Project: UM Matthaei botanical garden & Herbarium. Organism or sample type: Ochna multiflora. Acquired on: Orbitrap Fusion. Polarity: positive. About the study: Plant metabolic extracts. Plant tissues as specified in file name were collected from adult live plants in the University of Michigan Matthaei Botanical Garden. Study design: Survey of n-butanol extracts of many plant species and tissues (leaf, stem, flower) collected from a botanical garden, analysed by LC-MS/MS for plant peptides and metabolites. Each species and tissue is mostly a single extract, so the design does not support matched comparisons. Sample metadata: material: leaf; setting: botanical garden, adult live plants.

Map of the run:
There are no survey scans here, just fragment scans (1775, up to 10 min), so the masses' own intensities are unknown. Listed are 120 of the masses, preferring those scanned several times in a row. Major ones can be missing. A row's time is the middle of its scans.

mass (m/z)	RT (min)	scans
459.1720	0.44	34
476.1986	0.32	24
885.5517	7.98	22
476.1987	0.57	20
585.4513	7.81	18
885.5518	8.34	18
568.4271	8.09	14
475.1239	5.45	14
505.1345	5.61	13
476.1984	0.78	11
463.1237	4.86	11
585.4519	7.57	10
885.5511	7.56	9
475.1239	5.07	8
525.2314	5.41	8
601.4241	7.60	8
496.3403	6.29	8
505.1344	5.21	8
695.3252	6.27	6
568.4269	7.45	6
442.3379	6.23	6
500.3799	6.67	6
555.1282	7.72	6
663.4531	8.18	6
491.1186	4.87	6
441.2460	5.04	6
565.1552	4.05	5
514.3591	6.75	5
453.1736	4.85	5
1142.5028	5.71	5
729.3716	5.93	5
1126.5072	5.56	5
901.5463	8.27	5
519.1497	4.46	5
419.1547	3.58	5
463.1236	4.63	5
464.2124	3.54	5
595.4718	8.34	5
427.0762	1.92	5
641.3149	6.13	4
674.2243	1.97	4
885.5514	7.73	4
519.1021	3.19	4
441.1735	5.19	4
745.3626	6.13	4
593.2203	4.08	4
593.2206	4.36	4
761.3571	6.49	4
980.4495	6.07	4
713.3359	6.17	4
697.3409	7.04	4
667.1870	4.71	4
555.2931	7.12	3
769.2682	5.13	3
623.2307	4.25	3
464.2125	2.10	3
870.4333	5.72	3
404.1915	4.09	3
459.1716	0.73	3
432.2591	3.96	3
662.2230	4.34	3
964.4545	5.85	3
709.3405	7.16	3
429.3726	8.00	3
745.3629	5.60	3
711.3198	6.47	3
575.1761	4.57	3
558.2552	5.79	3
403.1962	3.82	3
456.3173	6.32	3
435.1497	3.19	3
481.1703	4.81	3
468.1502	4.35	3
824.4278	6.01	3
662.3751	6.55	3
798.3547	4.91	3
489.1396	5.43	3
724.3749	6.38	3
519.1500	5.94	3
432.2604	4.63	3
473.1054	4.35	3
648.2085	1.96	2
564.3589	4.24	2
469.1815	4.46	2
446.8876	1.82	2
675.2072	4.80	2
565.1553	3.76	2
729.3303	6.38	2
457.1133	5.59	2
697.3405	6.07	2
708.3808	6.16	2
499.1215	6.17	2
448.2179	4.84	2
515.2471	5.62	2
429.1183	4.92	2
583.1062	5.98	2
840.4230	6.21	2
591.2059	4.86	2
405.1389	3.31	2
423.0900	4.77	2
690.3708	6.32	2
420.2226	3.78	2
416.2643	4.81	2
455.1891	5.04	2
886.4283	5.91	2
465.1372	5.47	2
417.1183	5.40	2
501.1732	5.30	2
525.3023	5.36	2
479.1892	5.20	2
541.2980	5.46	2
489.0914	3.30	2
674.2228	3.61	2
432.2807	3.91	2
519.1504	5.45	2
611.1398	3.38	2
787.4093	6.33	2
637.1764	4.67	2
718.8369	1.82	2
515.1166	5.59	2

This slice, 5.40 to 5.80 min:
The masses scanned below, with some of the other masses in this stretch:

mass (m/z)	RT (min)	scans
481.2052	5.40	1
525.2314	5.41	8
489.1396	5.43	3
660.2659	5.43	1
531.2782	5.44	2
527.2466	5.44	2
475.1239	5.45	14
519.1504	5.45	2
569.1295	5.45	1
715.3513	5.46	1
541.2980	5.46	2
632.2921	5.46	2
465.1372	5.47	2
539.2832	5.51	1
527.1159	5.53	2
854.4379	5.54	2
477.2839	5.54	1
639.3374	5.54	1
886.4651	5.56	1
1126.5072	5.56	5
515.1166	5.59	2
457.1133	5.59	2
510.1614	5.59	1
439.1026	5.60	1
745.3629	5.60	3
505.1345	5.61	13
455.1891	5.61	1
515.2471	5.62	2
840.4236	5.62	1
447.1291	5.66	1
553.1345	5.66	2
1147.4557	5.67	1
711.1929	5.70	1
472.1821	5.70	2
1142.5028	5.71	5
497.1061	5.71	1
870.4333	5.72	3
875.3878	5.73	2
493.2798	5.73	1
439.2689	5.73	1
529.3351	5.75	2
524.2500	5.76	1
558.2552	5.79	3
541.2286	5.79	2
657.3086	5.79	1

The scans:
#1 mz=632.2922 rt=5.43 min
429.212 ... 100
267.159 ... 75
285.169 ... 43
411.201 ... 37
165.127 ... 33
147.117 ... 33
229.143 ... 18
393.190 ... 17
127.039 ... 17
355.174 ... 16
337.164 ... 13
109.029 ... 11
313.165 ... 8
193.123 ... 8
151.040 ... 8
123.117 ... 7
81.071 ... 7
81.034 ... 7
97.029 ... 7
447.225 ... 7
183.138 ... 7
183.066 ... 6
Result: Candidate ion formulas, none certain: C29H46NO14+, score 0.62; C33H43N3NaO8+, score 0.17. If right, neutral C29H42O14, [M+NH4]+. If C29H46NO14+: assigned product ions: 447.225 C21H35O10+, 429.212 C21H33O9+, 411.201 C21H31O8+, 355.174 C18H27O7+, 337.164 C18H25O6+, 313.165 C16H25O6+, 285.169 C15H25O5+, 267.159 C15H23O4+, 229.143 C12H21O4+, 193.123 C12H17O2+, 183.138 C11H19O2+, 183.066 C9H11O4+, 165.127 C11H17O+, 151.040 C8H7O3+, 147.117 C11H15+, 127.039 C6H7O3+, 123.117 C9H15+, 109.029 C6H5O2+, 97.029 C5H5O2+, 81.071 C6H9+, 81.034 C5H5O+.

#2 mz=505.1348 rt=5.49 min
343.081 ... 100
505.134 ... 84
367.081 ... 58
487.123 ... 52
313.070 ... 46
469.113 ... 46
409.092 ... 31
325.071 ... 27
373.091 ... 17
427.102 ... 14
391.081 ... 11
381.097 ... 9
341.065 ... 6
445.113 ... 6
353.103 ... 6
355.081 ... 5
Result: Level 3: related to the [M+H]+ ion of Swertiajaponin, COc1cc2oc(-c3ccc(O)c(O)c3)cc(=O)c2c(O)c1C1OC(CO)C(O)C(O)C1O, with +C2H2O (+42.0106 Da). So [M+H]+ of C24H24O12. The link is tentative.
Assigned peaks: m/z 313.070 C17H13O6+ | m/z 325.071 C18H13O6+ | m/z 341.065 C18H13O7+ | m/z 343.081 C18H15O7+ | m/z 353.103 C20H17O6+ | m/z 355.081 C19H15O7+ | m/z 367.081 C20H15O7+ | m/z 381.097 C21H17O7+ | m/z 391.081 C22H15O7+ | m/z 409.092 C22H17O8+ | m/z 427.102 C22H19O9+ (loss of C2H6O3) | m/z 445.113 C22H21O10+ (loss of C2H4O2) | m/z 469.113 C24H21O10+ (loss of 2 H2O) | m/z 487.123 C24H23O11+ (loss of H2O) | m/z 505.134 C24H25O12+ (precursor)

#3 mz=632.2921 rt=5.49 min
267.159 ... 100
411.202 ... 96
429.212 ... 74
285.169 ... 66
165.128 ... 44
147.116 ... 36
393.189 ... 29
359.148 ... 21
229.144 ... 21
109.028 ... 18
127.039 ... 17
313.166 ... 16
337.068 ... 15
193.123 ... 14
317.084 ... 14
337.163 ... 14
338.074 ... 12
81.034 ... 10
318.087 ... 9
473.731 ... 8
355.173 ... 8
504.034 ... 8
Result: Neutral losses: C8H13NO5 to 429.212. Small ions: 165.128 C11H17O+, 127.039 C6H7O3+, 109.028 C6H5O2+, 81.034 C5H5O+.

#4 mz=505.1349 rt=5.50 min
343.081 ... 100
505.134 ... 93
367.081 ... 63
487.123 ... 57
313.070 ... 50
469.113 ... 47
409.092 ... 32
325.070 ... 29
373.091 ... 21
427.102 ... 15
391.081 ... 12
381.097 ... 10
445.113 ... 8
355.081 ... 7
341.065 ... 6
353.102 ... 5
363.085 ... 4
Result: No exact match. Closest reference: Swertiajaponin, COc1cc2oc(-c3ccc(O)c(O)c3)cc(=O)c2c(O)c1C1OC(CO)C(O)C(O)C1O ([M+H]+ 463.1235), shifted by +42.0106 (+C2H2O). Likely C24H24O12, observed as [M+H]+. The link is tentative.
Assigned peaks: m/z 313.070 C17H13O6+ | m/z 325.070 C18H13O6+ | m/z 343.081 C18H15O7+ | m/z 353.102 C20H17O6+ | m/z 355.081 C19H15O7+ | m/z 367.081 C20H15O7+ | m/z 381.097 C21H17O7+ | m/z 391.081 C22H15O7+ | m/z 409.092 C22H17O8+ | m/z 427.102 C22H19O9+ (loss of C2H6O3) | m/z 445.113 C22H21O10+ (loss of C2H4O2) | m/z 469.113 C24H21O10+ (loss of 2 H2O) | m/z 487.123 C24H23O11+ (loss of H2O) | m/z 505.134 C24H25O12+ (precursor)

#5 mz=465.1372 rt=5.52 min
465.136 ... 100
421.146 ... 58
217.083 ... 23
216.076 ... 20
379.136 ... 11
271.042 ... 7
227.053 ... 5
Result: Likely formula C20H26O11 ([M+Na]+, ion C20H26NaO11+). Confidence 0.97.
Chance of each structure for C20H26O11 [M+Na]+: CC=Cc1cc(OC)c(OC2OC(COC(=O)CC(=O)O)C(O)C(O)C2O)c(OC)c1 (in silico) (0.18) | something else (0.82)
Assigned peaks: m/z 216.076 C11H13NaO3+• | m/z 217.083 C11H14NaO3+ | m/z 227.053 C8H12NaO6+ | m/z 379.136 C17H24NaO8+ (loss of C3H2O3) | m/z 421.146 C19H26NaO9+ (loss of CO2) | m/z 465.136 C20H26NaO11+ (precursor)

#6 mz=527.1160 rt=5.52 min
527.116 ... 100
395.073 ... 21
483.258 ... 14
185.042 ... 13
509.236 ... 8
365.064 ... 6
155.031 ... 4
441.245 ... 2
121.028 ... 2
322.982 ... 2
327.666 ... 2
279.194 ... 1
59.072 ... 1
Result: Elutes with scan 2, and together they fit one molecule, C24H24O12, as [M+H]+ there and [M+Na]+ here. The ion is then C24H24NaO12+.
Assigned peaks: m/z 121.028 C7H5O2+ | m/z 155.031 C5H8NaO4+ | m/z 185.042 C6H10NaO5+ | m/z 365.064 C18H14NaO7+ | m/z 395.073 C19H16NaO8+ | m/z 527.116 C24H24NaO12+ (precursor)

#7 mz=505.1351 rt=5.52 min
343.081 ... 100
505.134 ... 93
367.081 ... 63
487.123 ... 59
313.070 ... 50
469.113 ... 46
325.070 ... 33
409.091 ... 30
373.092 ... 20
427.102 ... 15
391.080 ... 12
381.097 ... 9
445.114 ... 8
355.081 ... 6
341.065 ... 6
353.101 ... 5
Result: Level 3: related to the [M+H]+ ion of Swertiajaponin, COc1cc2oc(-c3ccc(O)c(O)c3)cc(=O)c2c(O)c1C1OC(CO)C(O)C(O)C1O, with +C2H2O (+42.0106 Da). Formula C24H24O12, [M+H]+. The formula is firmer than the structure.
Assigned peaks: m/z 313.070 C17H13O6+ | m/z 325.070 C18H13O6+ | m/z 341.065 C18H13O7+ | m/z 343.081 C18H15O7+ | m/z 353.101 C20H17O6+ | m/z 355.081 C19H15O7+ | m/z 367.081 C20H15O7+ | m/z 381.097 C21H17O7+ | m/z 409.091 C22H17O8+ | m/z 427.102 C22H19O9+ (loss of C2H6O3) | m/z 445.114 C22H21O10+ (loss of C2H4O2) | m/z 469.113 C24H21O10+ (loss of 2 H2O) | m/z 487.123 C24H23O11+ (loss of H2O) | m/z 505.134 C24H25O12+ (precursor)

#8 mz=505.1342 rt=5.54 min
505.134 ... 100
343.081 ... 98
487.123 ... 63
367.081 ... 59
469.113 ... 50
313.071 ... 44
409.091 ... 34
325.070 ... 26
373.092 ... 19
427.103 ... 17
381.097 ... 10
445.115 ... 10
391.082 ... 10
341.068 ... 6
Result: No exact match. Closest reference: Swertiajaponin, COc1cc2oc(-c3ccc(O)c(O)c3)cc(=O)c2c(O)c1C1OC(CO)C(O)C(O)C1O ([M+H]+ 463.1235), shifted by +42.0106 (+C2H2O). Ion C24H25O12+, neutral C24H24O12. Treat the relationship as a lead only.
Assigned peaks: m/z 313.071 C17H13O6+ | m/z 325.070 C18H13O6+ | m/z 341.068 C18H13O7+ | m/z 343.081 C18H15O7+ | m/z 367.081 C20H15O7+ | m/z 381.097 C21H17O7+ | m/z 391.082 C22H15O7+ | m/z 427.103 C22H19O9+ (loss of C2H6O3) | m/z 445.115 C22H21O10+ (loss of C2H4O2) | m/z 469.113 C24H21O10+ (loss of 2 H2O) | m/z 487.123 C24H23O11+ (loss of H2O) | m/z 505.134 C24H25O12+ (precursor)

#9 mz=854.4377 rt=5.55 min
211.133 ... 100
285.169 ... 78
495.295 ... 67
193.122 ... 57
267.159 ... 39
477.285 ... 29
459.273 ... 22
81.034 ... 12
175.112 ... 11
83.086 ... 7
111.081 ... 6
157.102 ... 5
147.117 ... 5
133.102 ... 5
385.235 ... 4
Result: Best ion formula, uncertain: C39H68NO19+. Confidence 0.68.
Assigned peaks: m/z 81.034 C5H5O+ | m/z 83.086 C6H11+ | m/z 111.081 C7H11O+ | m/z 133.102 C10H13+ | m/z 147.117 C11H15+ | m/z 157.102 C12H13+ | m/z 175.112 C12H15O+ | m/z 193.122 C12H17O2+ | m/z 211.133 C12H19O3+ | m/z 267.159 C15H23O4+ | m/z 285.169 C15H25O5+ | m/z 459.273 C27H39O6+ | m/z 477.285 C27H41O7+ | m/z 495.295 C27H43O8+

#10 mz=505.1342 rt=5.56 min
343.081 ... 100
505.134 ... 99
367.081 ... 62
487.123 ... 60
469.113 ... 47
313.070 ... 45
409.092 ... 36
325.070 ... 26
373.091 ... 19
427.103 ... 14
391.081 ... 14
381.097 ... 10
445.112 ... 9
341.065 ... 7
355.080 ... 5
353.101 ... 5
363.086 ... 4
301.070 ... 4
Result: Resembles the [M+H]+ spectrum of Swertiajaponin (COc1cc2oc(-c3ccc(O)c(O)c3)cc(=O)c2c(O)c1C1OC(CO)C(O)C(O)C1O, m/z 463.1235); the precursor differs by +C2H2O. So [M+H]+ of C24H24O12. The formula is firmer than the structure.
Assigned peaks: m/z 313.070 C17H13O6+ | m/z 325.070 C18H13O6+ | m/z 343.081 C18H15O7+ | m/z 363.086 C21H15O6+ | m/z 367.081 C20H15O7+ | m/z 381.097 C21H17O7+ | m/z 391.081 C22H15O7+ | m/z 409.092 C22H17O8+ | m/z 427.103 C22H19O9+ (loss of C2H6O3) | m/z 445.112 C22H21O10+ (loss of C2H4O2) | m/z 469.113 C24H21O10+ (loss of 2 H2O) | m/z 487.123 C24H23O11+ (loss of H2O) | m/z 505.134 C24H25O12+ (precursor)

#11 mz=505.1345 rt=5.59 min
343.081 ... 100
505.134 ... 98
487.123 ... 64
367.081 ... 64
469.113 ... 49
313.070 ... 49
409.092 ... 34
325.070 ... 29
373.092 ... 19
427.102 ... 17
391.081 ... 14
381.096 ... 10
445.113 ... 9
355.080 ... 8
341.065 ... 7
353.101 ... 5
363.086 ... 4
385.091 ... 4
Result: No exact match. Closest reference: Swertiajaponin, COc1cc2oc(-c3ccc(O)c(O)c3)cc(=O)c2c(O)c1C1OC(CO)C(O)C(O)C1O ([M+H]+ 463.1235), shifted by +42.0106 (+C2H2O). Likely C24H24O12, observed as [M+H]+. The link is tentative.
Assigned peaks: m/z 313.070 C17H13O6+ | m/z 325.070 C18H13O6+ | m/z 341.065 C18H13O7+ | m/z 343.081 C18H15O7+ | m/z 353.101 C20H17O6+ | m/z 363.086 C21H15O6+ | m/z 367.081 C20H15O7+ | m/z 381.096 C21H17O7+ | m/z 391.081 C22H15O7+ | m/z 409.092 C22H17O8+ | m/z 427.102 C22H19O9+ (loss of C2H6O3) | m/z 445.113 C22H21O10+ (loss of C2H4O2) | m/z 469.113 C24H21O10+ (loss of 2 H2O) | m/z 487.123 C24H23O11+ (loss of H2O) | m/z 505.134 C24H25O12+ (precursor)

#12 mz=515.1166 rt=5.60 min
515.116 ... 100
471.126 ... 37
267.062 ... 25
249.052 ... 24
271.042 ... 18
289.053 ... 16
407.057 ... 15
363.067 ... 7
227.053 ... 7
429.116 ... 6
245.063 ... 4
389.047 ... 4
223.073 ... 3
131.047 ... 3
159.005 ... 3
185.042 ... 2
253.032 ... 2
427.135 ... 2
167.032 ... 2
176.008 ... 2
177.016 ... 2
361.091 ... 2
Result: Likely formula C23H24O12 ([M+Na]+, ion C23H24NaO12+). Confidence 0.99.
Chance of each structure for C23H24O12 [M+Na]+: O=C(O)CC(=O)OCC1OC(Oc2cccc(O)c2C(=O)OCc2ccccc2)C(O)C(O)C1O (in silico) (0.16) | something else (0.84)
Assigned peaks: m/z 131.047 C7H8NaO+ | m/z 159.005 C7H4NaO3+ | m/z 167.032 C6H8NaO4+ | m/z 177.016 C7H6NaO4+ | m/z 185.042 C6H10NaO5+ | m/z 223.073 C13H12NaO2+ | m/z 227.053 C8H12NaO6+ | m/z 245.063 C8H14NaO7+ | m/z 249.052 C14H10NaO3+ | m/z 253.032 C9H10NaO7+ | m/z 267.062 C14H12NaO4+ | m/z 271.042 C9H12NaO8+ | m/z 289.053 C9H14NaO9+ | m/z 429.116 C20H22NaO9+ (loss of C3H2O3) | m/z 471.126 C22H24NaO10+ (loss of CO2) | m/z 515.116 C23H24NaO12+ (precursor)

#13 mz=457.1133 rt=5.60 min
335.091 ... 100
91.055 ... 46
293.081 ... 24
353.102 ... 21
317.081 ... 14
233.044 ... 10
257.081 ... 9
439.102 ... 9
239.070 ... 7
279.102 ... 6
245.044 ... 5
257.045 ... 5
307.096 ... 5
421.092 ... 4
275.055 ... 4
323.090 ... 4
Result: Best ion formula, uncertain: C23H21O10+. Confidence 0.51.
Assigned peaks: m/z 91.055 C7H7+ | m/z 233.044 C12H9O5+ | m/z 239.070 C15H11O3+ | m/z 245.044 C13H9O5+ | m/z 257.045 C14H9O5+ | m/z 257.081 C15H13O4+ | m/z 275.055 C14H11O6+ | m/z 279.102 C18H15O3+ | m/z 293.081 C18H13O4+ | m/z 307.096 C19H15O4+ | m/z 317.081 C20H13O4+ | m/z 335.091 C20H15O5+ | m/z 353.102 C20H17O6+ | m/z 421.092 C23H17O8+ (loss of 2 H2O) | m/z 439.102 C23H19O9+ (loss of H2O)

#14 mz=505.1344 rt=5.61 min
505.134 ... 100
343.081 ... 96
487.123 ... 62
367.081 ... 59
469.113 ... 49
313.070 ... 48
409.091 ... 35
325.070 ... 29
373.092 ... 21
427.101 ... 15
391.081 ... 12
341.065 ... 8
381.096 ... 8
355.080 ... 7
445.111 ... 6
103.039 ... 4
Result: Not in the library, but it fragments like Swertiajaponin (COc1cc2oc(-c3ccc(O)c(O)c3)cc(=O)c2c(O)c1C1OC(CO)C(O)C(O)C1O) offset by +42.0106 = +C2H2O. Ion C24H25O12+, neutral C24H24O12. The scaffold is a hypothesis.
Assigned peaks: m/z 313.070 C17H13O6+ | m/z 325.070 C18H13O6+ | m/z 341.065 C18H13O7+ | m/z 343.081 C18H15O7+ | m/z 367.081 C20H15O7+ | m/z 391.081 C22H15O7+ | m/z 409.091 C22H17O8+ | m/z 469.113 C24H21O10+ (loss of 2 H2O) | m/z 487.123 C24H23O11+ (loss of H2O) | m/z 505.134 C24H25O12+ (precursor)

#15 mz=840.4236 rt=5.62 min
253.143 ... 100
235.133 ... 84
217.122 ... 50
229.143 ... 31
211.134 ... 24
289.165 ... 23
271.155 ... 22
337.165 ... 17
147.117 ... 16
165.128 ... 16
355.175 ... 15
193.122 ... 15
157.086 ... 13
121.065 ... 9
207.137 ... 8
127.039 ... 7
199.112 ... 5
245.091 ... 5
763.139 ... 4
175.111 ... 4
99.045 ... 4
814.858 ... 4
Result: Small ions: 165.128 C11H17O+, 157.086 C8H13O3+, 147.117 C11H15+, 127.039 C6H7O3+.

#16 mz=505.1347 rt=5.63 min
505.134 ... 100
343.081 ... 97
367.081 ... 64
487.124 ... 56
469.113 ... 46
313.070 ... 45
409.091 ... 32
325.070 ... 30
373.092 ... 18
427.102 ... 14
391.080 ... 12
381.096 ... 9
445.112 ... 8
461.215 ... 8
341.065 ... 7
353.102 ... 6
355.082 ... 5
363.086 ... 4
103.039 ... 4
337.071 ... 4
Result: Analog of Swertiajaponin (COc1cc2oc(-c3ccc(O)c(O)c3)cc(=O)c2c(O)c1C1OC(CO)C(O)C(O)C1O); mass difference +42.0106, +C2H2O. So [M+H]+ of C24H24O12. The formula is firmer than the structure.
Assigned peaks: m/z 313.070 C17H13O6+ | m/z 325.070 C18H13O6+ | m/z 337.071 C19H13O6+ | m/z 341.065 C18H13O7+ | m/z 343.081 C18H15O7+ | m/z 353.102 C20H17O6+ | m/z 355.082 C19H15O7+ | m/z 363.086 C21H15O6+ | m/z 367.081 C20H15O7+ | m/z 409.091 C22H17O8+ | m/z 427.102 C22H19O9+ (loss of C2H6O3) | m/z 445.112 C22H21O10+ (loss of C2H4O2) | m/z 469.113 C24H21O10+ (loss of 2 H2O) | m/z 487.124 C24H23O11+ (loss of H2O) | m/z 505.134 C24H25O12+ (precursor)

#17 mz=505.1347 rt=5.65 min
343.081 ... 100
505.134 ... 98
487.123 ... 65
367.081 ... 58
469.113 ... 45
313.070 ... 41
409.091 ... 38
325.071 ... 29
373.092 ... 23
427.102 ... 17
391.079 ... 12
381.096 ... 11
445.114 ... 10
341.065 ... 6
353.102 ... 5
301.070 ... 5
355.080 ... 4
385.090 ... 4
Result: Level 3: related to the [M+H]+ ion of Swertiajaponin, COc1cc2oc(-c3ccc(O)c(O)c3)cc(=O)c2c(O)c1C1OC(CO)C(O)C(O)C1O, with +C2H2O (+42.0106 Da). Likely C24H24O12, observed as [M+H]+. The formula is firmer than the structure.
Assigned peaks: m/z 313.070 C17H13O6+ | m/z 325.071 C18H13O6+ | m/z 341.065 C18H13O7+ | m/z 343.081 C18H15O7+ | m/z 353.102 C20H17O6+ | m/z 367.081 C20H15O7+ | m/z 381.096 C21H17O7+ | m/z 409.091 C22H17O8+ | m/z 427.102 C22H19O9+ (loss of C2H6O3) | m/z 445.114 C22H21O10+ (loss of C2H4O2) | m/z 469.113 C24H21O10+ (loss of 2 H2O) | m/z 487.123 C24H23O11+ (loss of H2O) | m/z 505.134 C24H25O12+ (precursor)

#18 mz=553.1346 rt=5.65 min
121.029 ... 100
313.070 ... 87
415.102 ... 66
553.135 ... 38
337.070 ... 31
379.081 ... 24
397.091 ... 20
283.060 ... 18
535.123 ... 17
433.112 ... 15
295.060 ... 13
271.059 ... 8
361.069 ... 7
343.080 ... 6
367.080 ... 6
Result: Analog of Vitexin 2''-O-p-coumarate (O=C(C=Cc1ccc(O)cc1)OC1C(c2c(O)cc(O)c3c(=O)cc(-c4ccc(O)cc4)oc23)OC(CO)C(O)C1O); mass difference -26.0157, -C2H2. So [M+H]+ of C28H24O12. The formula is firmer than the structure.
Assigned peaks: m/z 121.029 C7H5O2+ | m/z 283.060 C16H11O5+ | m/z 295.060 C17H11O5+ | m/z 313.070 C17H13O6+ | m/z 337.070 C19H13O6+ | m/z 379.081 C21H15O7+ | m/z 397.091 C21H17O8+ | m/z 415.102 C21H19O9+ | m/z 553.135 C28H25O12+ (precursor)

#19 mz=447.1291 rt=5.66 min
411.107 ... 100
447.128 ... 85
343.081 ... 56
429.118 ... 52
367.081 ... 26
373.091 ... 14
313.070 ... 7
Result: [M+H]+ of C22H22O10; a weak lead is COc1cc(-c2cc(=O)c3c(O)c(C4OC(C)C(O)C(O)C4O)c(O)cc3o2)ccc1O or something close to it. Confidence 0.52. Likely class: Flavonoids.
Assigned peaks: m/z 343.081 C18H15O7+ | m/z 367.081 C20H15O7+ | m/z 411.107 C22H19O8+ (loss of 2 H2O) | m/z 429.118 C22H21O9+ (loss of H2O) | m/z 447.128 C22H23O10+ (precursor)

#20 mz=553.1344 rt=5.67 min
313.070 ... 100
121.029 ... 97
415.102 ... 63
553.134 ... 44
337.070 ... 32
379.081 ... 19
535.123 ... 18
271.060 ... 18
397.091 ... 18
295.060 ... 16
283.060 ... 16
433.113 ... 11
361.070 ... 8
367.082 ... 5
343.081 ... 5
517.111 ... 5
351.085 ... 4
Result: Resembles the [M+H]+ spectrum of Vitexin 2''-O-p-coumarate (O=C(C=Cc1ccc(O)cc1)OC1C(c2c(O)cc(O)c3c(=O)cc(-c4ccc(O)cc4)oc23)OC(CO)C(O)C1O, m/z 579.1497); the precursor differs by -C2H2. Likely C28H24O12, observed as [M+H]+. Treat the relationship as a lead only.
Assigned peaks: m/z 121.029 C7H5O2+ | m/z 283.060 C16H11O5+ | m/z 295.060 C17H11O5+ | m/z 313.070 C17H13O6+ | m/z 337.070 C19H13O6+ | m/z 343.081 C18H15O7+ | m/z 367.082 C20H15O7+ | m/z 379.081 C21H15O7+ | m/z 397.091 C21H17O8+ | m/z 415.102 C21H19O9+ | m/z 433.113 C21H21O10+ | m/z 553.134 C28H25O12+ (precursor)

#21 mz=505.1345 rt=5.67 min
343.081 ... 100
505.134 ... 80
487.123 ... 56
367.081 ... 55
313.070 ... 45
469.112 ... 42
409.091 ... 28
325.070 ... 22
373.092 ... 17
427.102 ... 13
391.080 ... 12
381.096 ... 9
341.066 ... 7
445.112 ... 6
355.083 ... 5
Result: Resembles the [M+H]+ spectrum of Swertiajaponin (COc1cc2oc(-c3ccc(O)c(O)c3)cc(=O)c2c(O)c1C1OC(CO)C(O)C(O)C1O, m/z 463.1235); the precursor differs by +C2H2O. So [M+H]+ of C24H24O12. The formula is firmer than the structure.
Assigned peaks: m/z 313.070 C17H13O6+ | m/z 325.070 C18H13O6+ | m/z 341.066 C18H13O7+ | m/z 343.081 C18H15O7+ | m/z 355.083 C19H15O7+ | m/z 367.081 C20H15O7+ | m/z 381.096 C21H17O7+ | m/z 409.091 C22H17O8+ | m/z 427.102 C22H19O9+ (loss of C2H6O3) | m/z 445.112 C22H21O10+ (loss of C2H4O2) | m/z 469.112 C24H21O10+ (loss of 2 H2O) | m/z 487.123 C24H23O11+ (loss of H2O) | m/z 505.134 C24H25O12+ (precursor)

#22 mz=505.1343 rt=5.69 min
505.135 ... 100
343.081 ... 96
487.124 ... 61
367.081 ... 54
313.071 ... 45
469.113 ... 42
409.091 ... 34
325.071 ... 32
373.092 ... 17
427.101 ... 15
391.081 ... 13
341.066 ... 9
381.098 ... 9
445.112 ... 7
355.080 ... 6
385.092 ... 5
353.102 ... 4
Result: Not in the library, but it fragments like Swertiajaponin (COc1cc2oc(-c3ccc(O)c(O)c3)cc(=O)c2c(O)c1C1OC(CO)C(O)C(O)C1O) offset by +42.0106 = +C2H2O. Formula C24H24O12, [M+H]+. Treat the relationship as a lead only.
Assigned peaks: m/z 313.071 C17H13O6+ | m/z 325.071 C18H13O6+ | m/z 341.066 C18H13O7+ | m/z 343.081 C18H15O7+ | m/z 353.102 C20H17O6+ | m/z 367.081 C20H15O7+ | m/z 381.098 C21H17O7+ | m/z 385.092 C20H17O8+ | m/z 391.081 C22H15O7+ | m/z 409.091 C22H17O8+ | m/z 445.112 C22H21O10+ (loss of C2H4O2) | m/z 469.113 C24H21O10+ (loss of 2 H2O) | m/z 487.124 C24H23O11+ (loss of H2O) | m/z 505.135 C24H25O12+ (precursor)

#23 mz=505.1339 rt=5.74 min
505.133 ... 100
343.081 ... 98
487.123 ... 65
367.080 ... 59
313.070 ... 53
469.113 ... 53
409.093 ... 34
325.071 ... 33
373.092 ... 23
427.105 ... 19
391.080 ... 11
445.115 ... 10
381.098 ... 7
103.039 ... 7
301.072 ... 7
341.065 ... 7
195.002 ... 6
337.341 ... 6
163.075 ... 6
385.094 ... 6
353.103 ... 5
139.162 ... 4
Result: Likely formula C24H24O12 ([M+H]+, ion C24H25O12+). Confidence 0.99.
Assigned peaks: m/z 103.039 C4H7O3+ | m/z 163.075 C10H11O2+ | m/z 301.072 C16H13O6+ | m/z 325.071 C18H13O6+ | m/z 343.081 C18H15O7+ | m/z 353.103 C20H17O6+ | m/z 373.092 C19H17O8+ | m/z 381.098 C21H17O7+ | m/z 385.094 C20H17O8+ | m/z 409.093 C22H17O8+ | m/z 427.105 C22H19O9+ (loss of C2H6O3) | m/z 445.115 C22H21O10+ (loss of C2H4O2) | m/z 469.113 C24H21O10+ (loss of 2 H2O) | m/z 487.123 C24H23O11+ (loss of H2O) | m/z 505.133 C24H25O12+ (precursor)

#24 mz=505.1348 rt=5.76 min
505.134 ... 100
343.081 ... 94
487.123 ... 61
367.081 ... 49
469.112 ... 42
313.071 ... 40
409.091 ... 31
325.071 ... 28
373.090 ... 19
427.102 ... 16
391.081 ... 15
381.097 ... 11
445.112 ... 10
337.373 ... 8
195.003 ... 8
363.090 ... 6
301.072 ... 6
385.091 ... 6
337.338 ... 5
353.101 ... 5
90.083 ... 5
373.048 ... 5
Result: Likely formula C24H24O12 ([M+H]+, ion C24H25O12+). Confidence 0.99.
Assigned peaks: m/z 301.072 C16H13O6+ | m/z 313.071 C17H13O6+ | m/z 325.071 C18H13O6+ | m/z 343.081 C18H15O7+ | m/z 367.081 C20H15O7+ | m/z 381.097 C21H17O7+ | m/z 391.081 C22H15O7+ | m/z 409.091 C22H17O8+ | m/z 427.102 C22H19O9+ (loss of C2H6O3) | m/z 445.112 C22H21O10+ (loss of C2H4O2) | m/z 469.112 C24H21O10+ (loss of 2 H2O) | m/z 487.123 C24H23O11+ (loss of H2O) | m/z 505.134 C24H25O12+ (precursor)

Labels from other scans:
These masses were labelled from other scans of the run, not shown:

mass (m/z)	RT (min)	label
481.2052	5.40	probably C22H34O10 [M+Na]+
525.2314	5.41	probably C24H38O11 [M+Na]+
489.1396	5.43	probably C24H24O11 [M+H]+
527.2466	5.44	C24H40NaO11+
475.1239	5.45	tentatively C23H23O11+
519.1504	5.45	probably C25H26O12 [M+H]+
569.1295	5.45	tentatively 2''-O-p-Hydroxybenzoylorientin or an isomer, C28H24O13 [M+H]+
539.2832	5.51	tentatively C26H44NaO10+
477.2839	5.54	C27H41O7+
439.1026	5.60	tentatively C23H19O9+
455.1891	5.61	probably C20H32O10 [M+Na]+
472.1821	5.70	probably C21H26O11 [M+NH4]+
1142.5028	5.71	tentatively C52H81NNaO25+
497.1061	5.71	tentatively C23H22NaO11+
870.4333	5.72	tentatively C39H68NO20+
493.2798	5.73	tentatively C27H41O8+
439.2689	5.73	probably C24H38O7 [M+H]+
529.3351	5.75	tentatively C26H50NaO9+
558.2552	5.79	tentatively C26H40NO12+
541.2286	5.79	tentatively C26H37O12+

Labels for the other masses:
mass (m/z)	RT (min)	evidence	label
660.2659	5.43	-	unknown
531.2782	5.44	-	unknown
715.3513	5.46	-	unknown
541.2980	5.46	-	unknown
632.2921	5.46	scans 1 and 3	unknown
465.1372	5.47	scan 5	probably C20H26O11 [M+Na]+
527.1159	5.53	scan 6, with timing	probably [M+Na]+ of the molecule that gives 505.1345 (C24H24O12)
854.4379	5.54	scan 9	tentatively C39H68NO19+
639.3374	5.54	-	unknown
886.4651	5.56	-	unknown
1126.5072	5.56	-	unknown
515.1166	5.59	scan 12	probably C23H24O12 [M+Na]+
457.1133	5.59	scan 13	tentatively C23H21O10+
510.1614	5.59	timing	probably [M+NH4]+ of the molecule that gives 515.1166 (C23H24O12)
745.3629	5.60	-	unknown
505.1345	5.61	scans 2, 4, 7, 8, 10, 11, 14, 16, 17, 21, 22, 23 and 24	probably C24H24O12 [M+H]+
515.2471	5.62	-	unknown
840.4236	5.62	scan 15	unknown
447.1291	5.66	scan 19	tentatively COc1cc(-c2cc(=O)c3c(O)c(C4OC(C)C(O)C(O)C4O)c(O)cc3o2)ccc1O or an isomer, C22H22O10 [M+H]+
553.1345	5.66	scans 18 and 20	probably C28H24O12 [M+H]+
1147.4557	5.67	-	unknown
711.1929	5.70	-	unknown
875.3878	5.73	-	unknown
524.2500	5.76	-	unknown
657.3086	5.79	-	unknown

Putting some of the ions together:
- At 5.59 min, 2 masses probably come from one molecule, C23H24O12: 515.1166 [M+Na]+ and 510.1614 [M+NH4]+.
- At 5.61 min, 2 masses probably come from one molecule, C24H24O12: 505.1345 [M+H]+ and 527.1159 [M+Na]+.